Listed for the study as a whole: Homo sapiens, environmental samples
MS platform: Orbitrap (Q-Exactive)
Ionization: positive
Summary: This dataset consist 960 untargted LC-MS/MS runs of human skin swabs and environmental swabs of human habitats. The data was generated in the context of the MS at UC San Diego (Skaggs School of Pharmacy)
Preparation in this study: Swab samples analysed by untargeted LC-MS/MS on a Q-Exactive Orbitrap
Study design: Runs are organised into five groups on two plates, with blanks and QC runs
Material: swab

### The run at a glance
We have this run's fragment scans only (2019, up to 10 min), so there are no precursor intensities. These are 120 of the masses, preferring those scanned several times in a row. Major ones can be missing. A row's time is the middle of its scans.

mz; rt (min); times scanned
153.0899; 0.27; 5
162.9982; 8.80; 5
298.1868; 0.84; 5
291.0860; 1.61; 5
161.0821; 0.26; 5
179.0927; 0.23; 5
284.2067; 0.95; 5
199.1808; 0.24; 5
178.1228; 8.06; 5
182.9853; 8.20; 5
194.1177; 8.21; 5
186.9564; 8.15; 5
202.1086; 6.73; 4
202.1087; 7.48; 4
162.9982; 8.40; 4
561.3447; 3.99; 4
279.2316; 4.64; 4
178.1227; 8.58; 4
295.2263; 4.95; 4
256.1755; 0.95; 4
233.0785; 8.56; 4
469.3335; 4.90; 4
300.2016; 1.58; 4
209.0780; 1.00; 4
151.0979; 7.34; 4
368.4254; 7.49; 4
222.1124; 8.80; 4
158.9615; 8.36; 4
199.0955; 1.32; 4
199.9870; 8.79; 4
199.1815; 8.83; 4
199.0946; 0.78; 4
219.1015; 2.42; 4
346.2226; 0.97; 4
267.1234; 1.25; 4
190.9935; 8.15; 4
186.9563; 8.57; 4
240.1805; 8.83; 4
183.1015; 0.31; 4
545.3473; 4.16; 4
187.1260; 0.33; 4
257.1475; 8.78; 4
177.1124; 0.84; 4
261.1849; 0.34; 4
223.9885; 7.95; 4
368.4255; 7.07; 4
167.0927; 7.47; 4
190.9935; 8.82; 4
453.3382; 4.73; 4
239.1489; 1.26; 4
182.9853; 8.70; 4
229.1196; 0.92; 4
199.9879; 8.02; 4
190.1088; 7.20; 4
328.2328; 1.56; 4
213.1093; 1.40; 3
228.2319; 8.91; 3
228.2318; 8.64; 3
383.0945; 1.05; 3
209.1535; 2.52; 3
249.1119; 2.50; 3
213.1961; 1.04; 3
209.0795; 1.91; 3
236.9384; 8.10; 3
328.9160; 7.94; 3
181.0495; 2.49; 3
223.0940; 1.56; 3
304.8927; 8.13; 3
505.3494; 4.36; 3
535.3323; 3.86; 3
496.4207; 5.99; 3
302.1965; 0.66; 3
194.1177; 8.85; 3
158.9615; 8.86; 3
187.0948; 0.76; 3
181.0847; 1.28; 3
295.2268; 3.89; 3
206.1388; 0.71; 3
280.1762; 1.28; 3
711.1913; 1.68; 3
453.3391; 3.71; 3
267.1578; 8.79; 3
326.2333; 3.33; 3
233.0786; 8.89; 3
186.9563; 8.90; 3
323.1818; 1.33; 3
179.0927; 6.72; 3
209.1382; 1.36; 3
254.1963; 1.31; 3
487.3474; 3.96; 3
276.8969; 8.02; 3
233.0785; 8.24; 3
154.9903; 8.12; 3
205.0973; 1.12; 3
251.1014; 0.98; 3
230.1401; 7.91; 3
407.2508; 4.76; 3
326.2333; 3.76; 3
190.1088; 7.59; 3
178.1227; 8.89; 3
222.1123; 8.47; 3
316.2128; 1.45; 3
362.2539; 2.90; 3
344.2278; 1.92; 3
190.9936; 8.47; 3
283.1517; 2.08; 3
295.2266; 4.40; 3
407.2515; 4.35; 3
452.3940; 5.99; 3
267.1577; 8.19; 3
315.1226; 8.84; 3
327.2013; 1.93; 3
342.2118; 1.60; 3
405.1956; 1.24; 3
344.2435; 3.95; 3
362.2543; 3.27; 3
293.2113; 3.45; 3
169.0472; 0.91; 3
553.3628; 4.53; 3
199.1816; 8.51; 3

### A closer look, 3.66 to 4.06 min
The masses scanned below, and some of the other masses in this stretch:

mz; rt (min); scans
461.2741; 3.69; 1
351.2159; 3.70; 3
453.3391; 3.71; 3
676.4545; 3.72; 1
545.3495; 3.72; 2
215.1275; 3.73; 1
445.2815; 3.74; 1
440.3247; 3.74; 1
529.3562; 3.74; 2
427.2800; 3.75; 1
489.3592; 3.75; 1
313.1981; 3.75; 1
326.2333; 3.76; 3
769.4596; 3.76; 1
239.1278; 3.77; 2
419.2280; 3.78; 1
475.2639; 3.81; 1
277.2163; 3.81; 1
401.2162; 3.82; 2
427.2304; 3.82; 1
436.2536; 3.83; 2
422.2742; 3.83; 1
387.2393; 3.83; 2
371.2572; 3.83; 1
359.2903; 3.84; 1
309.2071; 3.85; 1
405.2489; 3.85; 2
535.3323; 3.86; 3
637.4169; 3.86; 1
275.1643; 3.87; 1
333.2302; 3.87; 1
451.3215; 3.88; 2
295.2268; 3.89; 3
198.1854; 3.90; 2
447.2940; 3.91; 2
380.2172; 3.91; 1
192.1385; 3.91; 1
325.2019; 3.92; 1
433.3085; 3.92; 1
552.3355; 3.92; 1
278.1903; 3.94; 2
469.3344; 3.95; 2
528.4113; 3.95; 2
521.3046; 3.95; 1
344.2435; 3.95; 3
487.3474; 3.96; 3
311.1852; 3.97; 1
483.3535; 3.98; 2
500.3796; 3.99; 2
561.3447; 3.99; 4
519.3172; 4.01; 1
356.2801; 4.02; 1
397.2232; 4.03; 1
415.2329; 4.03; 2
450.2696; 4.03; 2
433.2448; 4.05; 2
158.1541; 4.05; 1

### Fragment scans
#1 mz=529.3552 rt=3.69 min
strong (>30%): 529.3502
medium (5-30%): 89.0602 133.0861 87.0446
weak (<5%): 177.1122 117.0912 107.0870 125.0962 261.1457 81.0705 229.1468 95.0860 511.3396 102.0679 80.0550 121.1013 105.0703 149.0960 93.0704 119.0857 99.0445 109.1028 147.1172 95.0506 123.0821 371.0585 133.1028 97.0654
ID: Small ions: 147.1172 C11H15+, 125.0962 C8H13O+, 121.1013 C9H13+, 119.0857 C9H11+, 117.0912 C6H13O2+, 105.0703 C8H9+, 99.0445 C5H7O2+, 97.0654 C6H9O+, 95.0860 C7H11+, 93.0704 C7H9+, 89.0602 C4H9O2+, 87.0446 C4H7O2+, 81.0705 C6H9+. Possible markers: 89.0602 (polyethylene glycol unit). Formula: undetermined. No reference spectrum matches.

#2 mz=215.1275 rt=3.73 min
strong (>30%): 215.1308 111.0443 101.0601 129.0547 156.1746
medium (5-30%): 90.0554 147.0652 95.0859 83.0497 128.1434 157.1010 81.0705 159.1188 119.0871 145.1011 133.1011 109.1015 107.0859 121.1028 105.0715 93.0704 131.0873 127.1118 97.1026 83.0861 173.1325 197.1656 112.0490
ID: Precursor loses C5H8 to 147.0652. Small ions: 129.0547 C6H9O3+, 127.1118 C8H15O+, 111.0443 C6H7O2+, 109.1015 C8H13+, 107.0859 C8H11+, 101.0601 C5H9O2+, 95.0859 C7H11+, 93.0704 C7H9+, 83.0861 C6H11+, 83.0497 C5H7O+, 81.0705 C6H9+. Formula: undetermined. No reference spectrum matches.

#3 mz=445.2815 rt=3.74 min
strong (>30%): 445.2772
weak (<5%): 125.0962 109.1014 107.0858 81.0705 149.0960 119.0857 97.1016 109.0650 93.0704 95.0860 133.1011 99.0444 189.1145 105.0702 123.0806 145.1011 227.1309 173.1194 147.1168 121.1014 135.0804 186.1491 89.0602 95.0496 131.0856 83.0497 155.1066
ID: Small ions: 147.1168 C11H15+, 145.1011 C11H13+, 135.0804 C9H11O+, 131.0856 C10H11+, 125.0962 C8H13O+, 123.0806 C8H11O+, 121.1014 C9H13+, 119.0857 C9H11+, 109.1014 C8H13+, 109.0650 C7H9O+, 107.0858 C8H11+, 105.0702 C8H9+, 99.0444 C5H7O2+, 97.1016 C7H13+, 95.0860 C7H11+, 95.0496 C6H7O+, 93.0704 C7H9+, 89.0602 C4H9O2+, 83.0497 C5H7O+, 81.0705 C6H9+. Possible markers: 89.0602 (polyethylene glycol unit). Formula: undetermined. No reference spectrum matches. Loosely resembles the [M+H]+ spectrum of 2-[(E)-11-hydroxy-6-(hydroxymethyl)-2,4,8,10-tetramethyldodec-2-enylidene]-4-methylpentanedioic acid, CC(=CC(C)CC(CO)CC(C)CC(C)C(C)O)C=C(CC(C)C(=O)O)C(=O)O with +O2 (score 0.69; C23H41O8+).

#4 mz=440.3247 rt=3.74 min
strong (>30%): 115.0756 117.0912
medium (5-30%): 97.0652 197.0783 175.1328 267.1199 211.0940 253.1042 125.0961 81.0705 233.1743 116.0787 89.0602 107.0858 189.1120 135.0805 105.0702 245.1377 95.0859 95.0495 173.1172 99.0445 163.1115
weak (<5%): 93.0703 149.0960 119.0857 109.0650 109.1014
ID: Small ions: 135.0805 C9H11O+, 125.0961 C8H13O+, 117.0912 C6H13O2+, 115.0756 C6H11O2+, 107.0858 C8H11+, 105.0702 C8H9+, 99.0445 C5H7O2+, 97.0652 C6H9O+, 95.0859 C7H11+, 95.0495 C6H7O+, 89.0602 C4H9O2+, 81.0705 C6H9+. Formula: undetermined. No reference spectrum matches.

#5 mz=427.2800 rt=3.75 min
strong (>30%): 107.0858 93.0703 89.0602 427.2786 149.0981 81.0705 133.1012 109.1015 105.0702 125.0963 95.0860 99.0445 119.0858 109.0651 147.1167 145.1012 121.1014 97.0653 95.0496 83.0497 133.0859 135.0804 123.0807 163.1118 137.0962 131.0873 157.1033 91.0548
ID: Small ions: 163.1118 C11H15O+, 147.1167 C11H15+, 145.1012 C11H13+, 137.0962 C9H13O+, 135.0804 C9H11O+, 125.0963 C8H13O+, 123.0807 C8H11O+, 121.1014 C9H13+, 119.0858 C9H11+, 109.1015 C8H13+, 109.0651 C7H9O+, 107.0858 C8H11+, 105.0702 C8H9+, 99.0445 C5H7O2+, 97.0653 C6H9O+, 95.0860 C7H11+, 95.0496 C6H7O+, 93.0703 C7H9+, 91.0548 C7H7+, 89.0602 C4H9O2+, 83.0497 C5H7O+, 81.0705 C6H9+. Possible markers: 91.0548 (benzyl or tropylium), 89.0602 (polyethylene glycol unit). Formula: undetermined. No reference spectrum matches.

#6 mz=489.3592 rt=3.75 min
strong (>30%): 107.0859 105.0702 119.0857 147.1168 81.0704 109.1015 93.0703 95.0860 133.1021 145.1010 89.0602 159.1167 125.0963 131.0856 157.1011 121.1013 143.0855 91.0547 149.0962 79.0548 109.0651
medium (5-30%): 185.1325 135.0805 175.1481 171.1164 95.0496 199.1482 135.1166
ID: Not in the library, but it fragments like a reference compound (CC(C(O)C=CC(C)(C)O)C1CCC2(C)C3C(=O)C=C4C(CCC(O)C4(C)C)C3(C)CCC12C) offset by +15.9949 = +O. So [M+H]+ of C30H48O5. Likely change: an extra oxygen (hydroxylated or oxidized form). Treat the relationship as a lead only.
Fragment ions:
199.1482 C15H19+
185.1325 C14H17+
175.1481 C13H19+
171.1164 C13H15+
159.1167 C12H15+
157.1011 C12H13+
149.0962 C10H13O+
147.1168 C11H15+
145.1010 C11H13+
143.0855 C11H11+
135.1166 C10H15+
135.0805 C9H11O+
131.0856 C10H11+
125.0963 C8H13O+
121.1013 C9H13+
119.0857 C9H11+
109.1015 C8H13+
109.0651 C7H9O+
107.0859 C8H11+
105.0702 C8H9+
95.0860 C7H11+
95.0496 C6H7O+
93.0703 C7H9+
91.0547 C7H7+
81.0704 C6H9+
79.0548 C6H7+

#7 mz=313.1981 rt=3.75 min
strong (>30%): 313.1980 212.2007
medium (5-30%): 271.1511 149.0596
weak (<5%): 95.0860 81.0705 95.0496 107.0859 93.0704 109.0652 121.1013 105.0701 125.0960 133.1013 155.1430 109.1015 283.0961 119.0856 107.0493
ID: Ion formula probably C15H30NaO5+. This ion alone may not settle the call.

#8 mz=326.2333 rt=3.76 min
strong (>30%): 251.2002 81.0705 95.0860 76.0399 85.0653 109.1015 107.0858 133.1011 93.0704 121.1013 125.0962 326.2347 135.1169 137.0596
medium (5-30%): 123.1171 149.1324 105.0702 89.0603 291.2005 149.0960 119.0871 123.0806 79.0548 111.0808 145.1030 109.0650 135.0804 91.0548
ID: A weak lead: FA 16:2;O amide of glycine, C18H31NO4, [M+H]+.
Fragment ions:
326.2347 C18H32NO4+ precursor
251.2002 C16H27O2+ (loss of C2H5NO2)
149.1324 C11H17+
149.0960 C10H13O+
137.0596 C8H9O2+
135.1169 C10H15+
135.0804 C9H11O+
125.0962 C8H13O+
123.1171 C9H15+
123.0806 C8H11O+
121.1013 C9H13+
111.0808 C7H11O+
109.1015 C8H13+
109.0650 C7H9O+
107.0858 C8H11+
105.0702 C8H9+
95.0860 C7H11+
93.0704 C7H9+
91.0548 C7H7+
85.0653 C5H9O+
81.0705 C6H9+
79.0548 C6H7+
76.0399 C2H6NO2+

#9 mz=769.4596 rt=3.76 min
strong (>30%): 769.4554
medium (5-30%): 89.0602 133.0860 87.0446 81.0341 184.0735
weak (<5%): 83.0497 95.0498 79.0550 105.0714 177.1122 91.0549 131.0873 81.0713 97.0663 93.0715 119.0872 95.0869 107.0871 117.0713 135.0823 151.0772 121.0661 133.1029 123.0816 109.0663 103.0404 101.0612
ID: Small ions: 95.0498 C6H7O+, 91.0549 C7H7+, 89.0602 C4H9O2+, 87.0446 C4H7O2+, 83.0497 C5H7O+, 81.0341 C5H5O+, 79.0550 C6H7+. Possible markers: 91.0549 (benzyl or tropylium), 89.0602 (polyethylene glycol unit). Formula: undetermined. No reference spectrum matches.

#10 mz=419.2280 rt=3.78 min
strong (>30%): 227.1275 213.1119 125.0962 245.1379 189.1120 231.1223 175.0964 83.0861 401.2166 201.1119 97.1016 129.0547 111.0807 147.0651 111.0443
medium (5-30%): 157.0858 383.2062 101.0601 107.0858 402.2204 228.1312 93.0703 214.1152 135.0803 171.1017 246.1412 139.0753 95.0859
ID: Probably not a sample metabolite as such: magnesium adduct ion, MgC17H36N4O4Cl+.

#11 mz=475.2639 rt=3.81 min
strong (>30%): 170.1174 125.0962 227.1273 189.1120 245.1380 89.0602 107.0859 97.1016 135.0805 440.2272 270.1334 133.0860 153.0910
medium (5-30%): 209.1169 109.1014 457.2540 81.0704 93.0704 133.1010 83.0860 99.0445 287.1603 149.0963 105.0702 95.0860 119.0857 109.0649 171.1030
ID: Ion formula probably C22H39N2O9+.
Fragment ions:
457.2540 C22H37N2O8+ (loss of H2O)
440.2272 C22H34NO8+ (loss of H2O + NH3)
287.1603 C13H23N2O5+
270.1334 C13H20NO5+
245.1380 C12H21O5+
227.1273 C12H19O4+
209.1169 C12H17O3+
189.1120 C9H17O4+
170.1174 C9H16NO2+
153.0910 C9H13O2+
149.0963 C10H13O+
135.0805 C9H11O+
125.0962 C8H13O+
119.0857 C9H11+
109.1014 C8H13+
109.0649 C7H9O+
107.0859 C8H11+
105.0702 C8H9+
99.0445 C5H7O2+
97.1016 C7H13+
95.0860 C7H11+
93.0704 C7H9+
89.0602 C4H9O2+
83.0860 C6H11+
81.0704 C6H9+

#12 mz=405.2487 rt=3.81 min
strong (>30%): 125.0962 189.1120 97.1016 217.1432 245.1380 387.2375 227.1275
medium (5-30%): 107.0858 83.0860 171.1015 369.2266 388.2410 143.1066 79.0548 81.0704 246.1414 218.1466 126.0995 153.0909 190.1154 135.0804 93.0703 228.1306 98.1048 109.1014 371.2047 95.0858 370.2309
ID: Ion formula probably C20H37O8+.
Fragment ions:
387.2375 C20H35O7+ (loss of H2O)
369.2266 C20H33O6+ (loss of 2 H2O)
245.1380 C12H21O5+
227.1275 C12H19O4+
217.1432 C11H21O4+
189.1120 C9H17O4+
171.1015 C9H15O3+
153.0909 C9H13O2+
143.1066 C8H15O2+
135.0804 C9H11O+
125.0962 C8H13O+
109.1014 C8H13+
107.0858 C8H11+
97.1016 C7H13+
95.0858 C7H11+
93.0703 C7H9+
83.0860 C6H11+
81.0704 C6H9+
79.0548 C6H7+

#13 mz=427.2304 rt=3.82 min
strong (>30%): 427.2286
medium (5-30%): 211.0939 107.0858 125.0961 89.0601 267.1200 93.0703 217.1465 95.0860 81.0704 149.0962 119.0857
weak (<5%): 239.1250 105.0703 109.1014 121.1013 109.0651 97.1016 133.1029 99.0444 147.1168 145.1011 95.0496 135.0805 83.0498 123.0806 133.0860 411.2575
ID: Ion formula probably C20H36NaO8+.
Fragment ions:
427.2286 C20H36NaO8+ precursor
267.1200 C12H20NaO5+
239.1250 C11H20NaO4+
211.0939 C9H16NaO4+
149.0962 C10H13O+
147.1168 C11H15+
145.1011 C11H13+
135.0805 C9H11O+
125.0961 C8H13O+
123.0806 C8H11O+
121.1013 C9H13+
119.0857 C9H11+
109.1014 C8H13+
109.0651 C7H9O+
107.0858 C8H11+
105.0703 C8H9+
99.0444 C5H7O2+
97.1016 C7H13+
95.0860 C7H11+
95.0496 C6H7O+
93.0703 C7H9+
89.0601 C4H9O2+
83.0498 C5H7O+
81.0704 C6H9+

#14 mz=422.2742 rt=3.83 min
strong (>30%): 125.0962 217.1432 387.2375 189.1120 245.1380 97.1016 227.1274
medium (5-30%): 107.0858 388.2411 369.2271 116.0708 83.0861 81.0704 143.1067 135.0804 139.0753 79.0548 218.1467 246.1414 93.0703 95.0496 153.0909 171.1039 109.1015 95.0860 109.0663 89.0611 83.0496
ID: Ion formula probably C20H40NO8+.
Fragment ions:
387.2375 C20H35O7+ (loss of H2O + NH3)
369.2271 C20H33O6+ (loss of 2 H2O + NH3)
245.1380 C12H21O5+
227.1274 C12H19O4+
217.1432 C11H21O4+
189.1120 C9H17O4+
171.1039 C12H13N+•
153.0909 C9H13O2+
143.1067 C8H15O2+
139.0753 C8H11O2+
135.0804 C9H11O+
125.0962 C8H13O+
109.1015 C8H13+
107.0858 C8H11+
97.1016 C7H13+
95.0860 C7H11+
95.0496 C6H7O+
93.0703 C7H9+
83.0861 C6H11+
83.0496 C5H7O+
81.0704 C6H9+
79.0548 C6H7+

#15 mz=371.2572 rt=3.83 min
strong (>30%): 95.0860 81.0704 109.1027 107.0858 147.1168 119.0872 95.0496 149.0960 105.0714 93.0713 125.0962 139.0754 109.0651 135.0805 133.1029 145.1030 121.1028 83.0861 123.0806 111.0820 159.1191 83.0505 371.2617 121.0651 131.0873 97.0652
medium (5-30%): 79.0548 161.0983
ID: Likely formula C24H34O3 ([M+H]+, ion C24H35O3+).
Fragment ions:
371.2617 C24H35O3+ precursor
149.0960 C10H13O+
147.1168 C11H15+
139.0754 C8H11O2+
135.0805 C9H11O+
125.0962 C8H13O+
123.0806 C8H11O+
121.0651 C8H9O+
109.0651 C7H9O+
107.0858 C8H11+
97.0652 C6H9O+
95.0860 C7H11+
95.0496 C6H7O+
83.0861 C6H11+
81.0704 C6H9+
79.0548 C6H7+

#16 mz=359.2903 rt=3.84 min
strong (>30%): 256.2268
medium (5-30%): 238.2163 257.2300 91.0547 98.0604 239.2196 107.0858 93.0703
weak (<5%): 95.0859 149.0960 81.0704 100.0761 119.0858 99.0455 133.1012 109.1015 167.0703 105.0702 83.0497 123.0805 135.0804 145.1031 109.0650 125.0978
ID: Small ions: 107.0858 C8H11+, 98.0604 C5H8NO+, 93.0703 C7H9+, 91.0547 C7H7+. Formula candidates: C19H39N2O4+, score 0.48. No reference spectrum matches.

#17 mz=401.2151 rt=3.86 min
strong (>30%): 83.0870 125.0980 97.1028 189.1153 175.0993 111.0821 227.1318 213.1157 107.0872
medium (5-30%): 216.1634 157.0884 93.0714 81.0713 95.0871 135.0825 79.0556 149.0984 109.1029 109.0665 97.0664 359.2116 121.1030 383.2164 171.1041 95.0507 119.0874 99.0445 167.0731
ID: Ion formula probably C20H33O8+. May be an in-source fragment. Some main peaks are unassigned, so the spectrum may be mixed.

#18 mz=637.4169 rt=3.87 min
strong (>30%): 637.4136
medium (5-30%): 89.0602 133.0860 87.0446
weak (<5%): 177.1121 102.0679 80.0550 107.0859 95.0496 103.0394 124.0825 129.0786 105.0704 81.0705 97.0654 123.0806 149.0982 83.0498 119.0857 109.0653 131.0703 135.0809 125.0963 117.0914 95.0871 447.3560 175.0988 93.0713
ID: Small ions: 135.0809 C9H11O+, 131.0703 C6H11O3+, 125.0963 C8H13O+, 123.0806 C8H11O+, 119.0857 C9H11+, 117.0914 C6H13O2+, 109.0653 C7H9O+, 107.0859 C8H11+, 105.0704 C8H9+, 103.0394 C4H7O3+, 97.0654 C6H9O+, 95.0496 C6H7O+, 89.0602 C4H9O2+, 87.0446 C4H7O2+, 83.0498 C5H7O+, 81.0705 C6H9+. Possible markers: 89.0602 (polyethylene glycol unit). Formula candidates: C32H61O12+, score 0.42; C33H57N4O8+, score 0.14. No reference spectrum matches.

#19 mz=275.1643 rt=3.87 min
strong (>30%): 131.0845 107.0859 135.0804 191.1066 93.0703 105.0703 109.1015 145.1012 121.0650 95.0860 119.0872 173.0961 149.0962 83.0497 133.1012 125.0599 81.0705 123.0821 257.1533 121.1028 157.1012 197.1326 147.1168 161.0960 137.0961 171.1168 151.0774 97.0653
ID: Precursor loses H2O to 257.1533. Small ions: 171.1168 C13H15+, 157.1012 C12H13+, 149.0962 C10H13O+, 147.1168 C11H15+, 145.1012 C11H13+, 137.0961 C9H13O+, 135.0804 C9H11O+, 125.0599 C7H9O2+, 121.0650 C8H9O+, 109.1015 C8H13+, 107.0859 C8H11+, 105.0703 C8H9+, 97.0653 C6H9O+, 95.0860 C7H11+, 93.0703 C7H9+, 83.0497 C5H7O+, 81.0705 C6H9+. Formula: undetermined. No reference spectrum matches.

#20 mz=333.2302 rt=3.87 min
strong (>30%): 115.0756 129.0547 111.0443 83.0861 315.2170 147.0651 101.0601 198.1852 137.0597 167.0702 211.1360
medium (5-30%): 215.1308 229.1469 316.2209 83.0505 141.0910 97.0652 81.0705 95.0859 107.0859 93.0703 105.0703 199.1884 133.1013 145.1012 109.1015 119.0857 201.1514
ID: Small ions: 145.1012 C11H13+, 141.0910 C8H13O2+, 129.0547 C6H9O3+, 119.0857 C9H11+, 115.0756 C6H11O2+, 111.0443 C6H7O2+, 109.1015 C8H13+, 107.0859 C8H11+, 105.0703 C8H9+, 101.0601 C5H9O2+, 97.0652 C6H9O+, 95.0859 C7H11+, 93.0703 C7H9+, 83.0861 C6H11+, 81.0705 C6H9+. Formula: undetermined. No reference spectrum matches.

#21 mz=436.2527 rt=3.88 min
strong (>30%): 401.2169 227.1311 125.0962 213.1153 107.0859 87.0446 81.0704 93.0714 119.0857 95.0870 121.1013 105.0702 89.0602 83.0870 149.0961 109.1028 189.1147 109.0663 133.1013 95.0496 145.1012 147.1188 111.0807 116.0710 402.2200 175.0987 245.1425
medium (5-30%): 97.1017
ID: The ion is C20H38NO9+. A better scan would help confirm this.
Fragment ions:
401.2169 C20H33O8+ (loss of H2O + NH3)
227.1311 C15H17NO+•
213.1153 C14H15NO+•
189.1147 C12H15NO+•
175.0987 C11H13NO+•
149.0961 C10H13O+
145.1012 C11H13+
125.0962 C8H13O+
121.1013 C9H13+
119.0857 C9H11+
111.0807 C7H11O+
107.0859 C8H11+
105.0702 C8H9+
97.1017 C7H13+
95.0496 C6H7O+
89.0602 C4H9O2+
87.0446 C4H7O2+
81.0704 C6H9+

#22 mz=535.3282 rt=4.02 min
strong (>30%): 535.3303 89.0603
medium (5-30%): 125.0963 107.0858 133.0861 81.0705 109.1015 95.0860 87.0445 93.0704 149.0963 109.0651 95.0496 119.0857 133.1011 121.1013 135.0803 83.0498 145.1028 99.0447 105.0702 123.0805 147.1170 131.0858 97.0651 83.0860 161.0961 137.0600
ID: Small ions: 149.0963 C10H13O+, 147.1170 C11H15+, 131.0858 C10H11+, 125.0963 C8H13O+, 123.0805 C8H11O+, 121.1013 C9H13+, 119.0857 C9H11+, 109.1015 C8H13+, 109.0651 C7H9O+, 107.0858 C8H11+, 105.0702 C8H9+, 99.0447 C5H7O2+, 97.0651 C6H9O+, 95.0860 C7H11+, 95.0496 C6H7O+, 93.0704 C7H9+, 89.0603 C4H9O2+, 87.0445 C4H7O2+, 83.0860 C6H11+, 83.0498 C5H7O+, 81.0705 C6H9+. Possible markers: 89.0603 (polyethylene glycol unit). Formula candidates: C30H47O8+, score 0.18. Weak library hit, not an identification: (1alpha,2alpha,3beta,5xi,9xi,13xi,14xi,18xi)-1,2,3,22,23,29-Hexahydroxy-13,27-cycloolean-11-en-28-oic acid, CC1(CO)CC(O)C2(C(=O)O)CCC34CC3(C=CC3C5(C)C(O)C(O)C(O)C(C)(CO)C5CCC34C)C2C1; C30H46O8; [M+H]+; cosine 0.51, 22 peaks. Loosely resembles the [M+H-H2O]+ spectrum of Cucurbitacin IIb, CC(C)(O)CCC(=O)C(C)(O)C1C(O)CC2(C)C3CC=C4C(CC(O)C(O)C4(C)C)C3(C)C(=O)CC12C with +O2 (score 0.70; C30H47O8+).

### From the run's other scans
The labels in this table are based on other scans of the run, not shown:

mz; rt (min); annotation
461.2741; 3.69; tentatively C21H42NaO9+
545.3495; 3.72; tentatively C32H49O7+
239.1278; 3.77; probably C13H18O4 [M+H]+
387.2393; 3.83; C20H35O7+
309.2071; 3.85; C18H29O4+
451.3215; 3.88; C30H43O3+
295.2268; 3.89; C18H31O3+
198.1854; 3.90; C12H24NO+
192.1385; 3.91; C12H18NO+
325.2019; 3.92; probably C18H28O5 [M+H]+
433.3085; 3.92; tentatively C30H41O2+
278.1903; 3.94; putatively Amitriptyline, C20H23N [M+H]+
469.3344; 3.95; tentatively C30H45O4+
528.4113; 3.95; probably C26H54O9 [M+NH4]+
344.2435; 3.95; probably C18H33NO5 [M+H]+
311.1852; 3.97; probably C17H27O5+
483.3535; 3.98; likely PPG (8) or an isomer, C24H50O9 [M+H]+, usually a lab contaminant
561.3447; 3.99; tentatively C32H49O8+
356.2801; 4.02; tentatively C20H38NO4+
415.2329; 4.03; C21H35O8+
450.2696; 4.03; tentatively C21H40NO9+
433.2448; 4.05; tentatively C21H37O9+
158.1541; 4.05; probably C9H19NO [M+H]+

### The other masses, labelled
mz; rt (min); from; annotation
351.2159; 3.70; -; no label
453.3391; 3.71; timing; probably [M+H-2H2O]+ of the molecule that gives 489.3592 (C30H48O5)
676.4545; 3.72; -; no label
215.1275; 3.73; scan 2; no label
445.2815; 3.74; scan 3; no label
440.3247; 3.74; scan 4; no label
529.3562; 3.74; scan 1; no label
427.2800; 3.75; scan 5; no label
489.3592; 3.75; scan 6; probably C30H48O5 [M+H]+
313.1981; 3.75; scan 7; tentatively C15H30NaO5+
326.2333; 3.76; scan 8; tentatively FA 16:2;O amide of glycine, C18H31NO4 [M+H]+
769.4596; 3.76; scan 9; no label
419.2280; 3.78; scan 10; probably a magnesium adduct ion
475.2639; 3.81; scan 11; tentatively C22H39N2O9+
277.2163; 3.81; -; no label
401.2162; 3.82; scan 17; tentatively C20H33O8+ (the spectrum may be mixed)
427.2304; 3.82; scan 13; tentatively C20H36NaO8+
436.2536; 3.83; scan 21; probably C20H38NO9+
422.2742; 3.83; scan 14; tentatively C20H40NO8+
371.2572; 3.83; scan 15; probably C24H34O3 [M+H]+
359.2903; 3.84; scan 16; no label
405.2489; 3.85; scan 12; tentatively C20H37O8+
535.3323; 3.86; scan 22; no label
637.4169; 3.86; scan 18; no label
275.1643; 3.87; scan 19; no label
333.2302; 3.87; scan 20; no label
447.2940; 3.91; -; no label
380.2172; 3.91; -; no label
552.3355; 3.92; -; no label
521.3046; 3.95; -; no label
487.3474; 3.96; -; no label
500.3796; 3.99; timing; probably [M+NH4]+ of the molecule that gives 483.3535 (likely PPG (8) or an isomer), usually a lab contaminant
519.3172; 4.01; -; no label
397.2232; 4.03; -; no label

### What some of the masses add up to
- At 3.75 min, 2 masses probably come from one molecule, C30H48O5: 489.3592 [M+H]+ and 453.3391 [M+H-2H2O]+.
- At 3.98 min, 2 masses probably come from one molecule, likely PPG (8) or an isomer (C24H50O9), usually a lab contaminant: 483.3535 [M+H]+ and 500.3796 [M+NH4]+.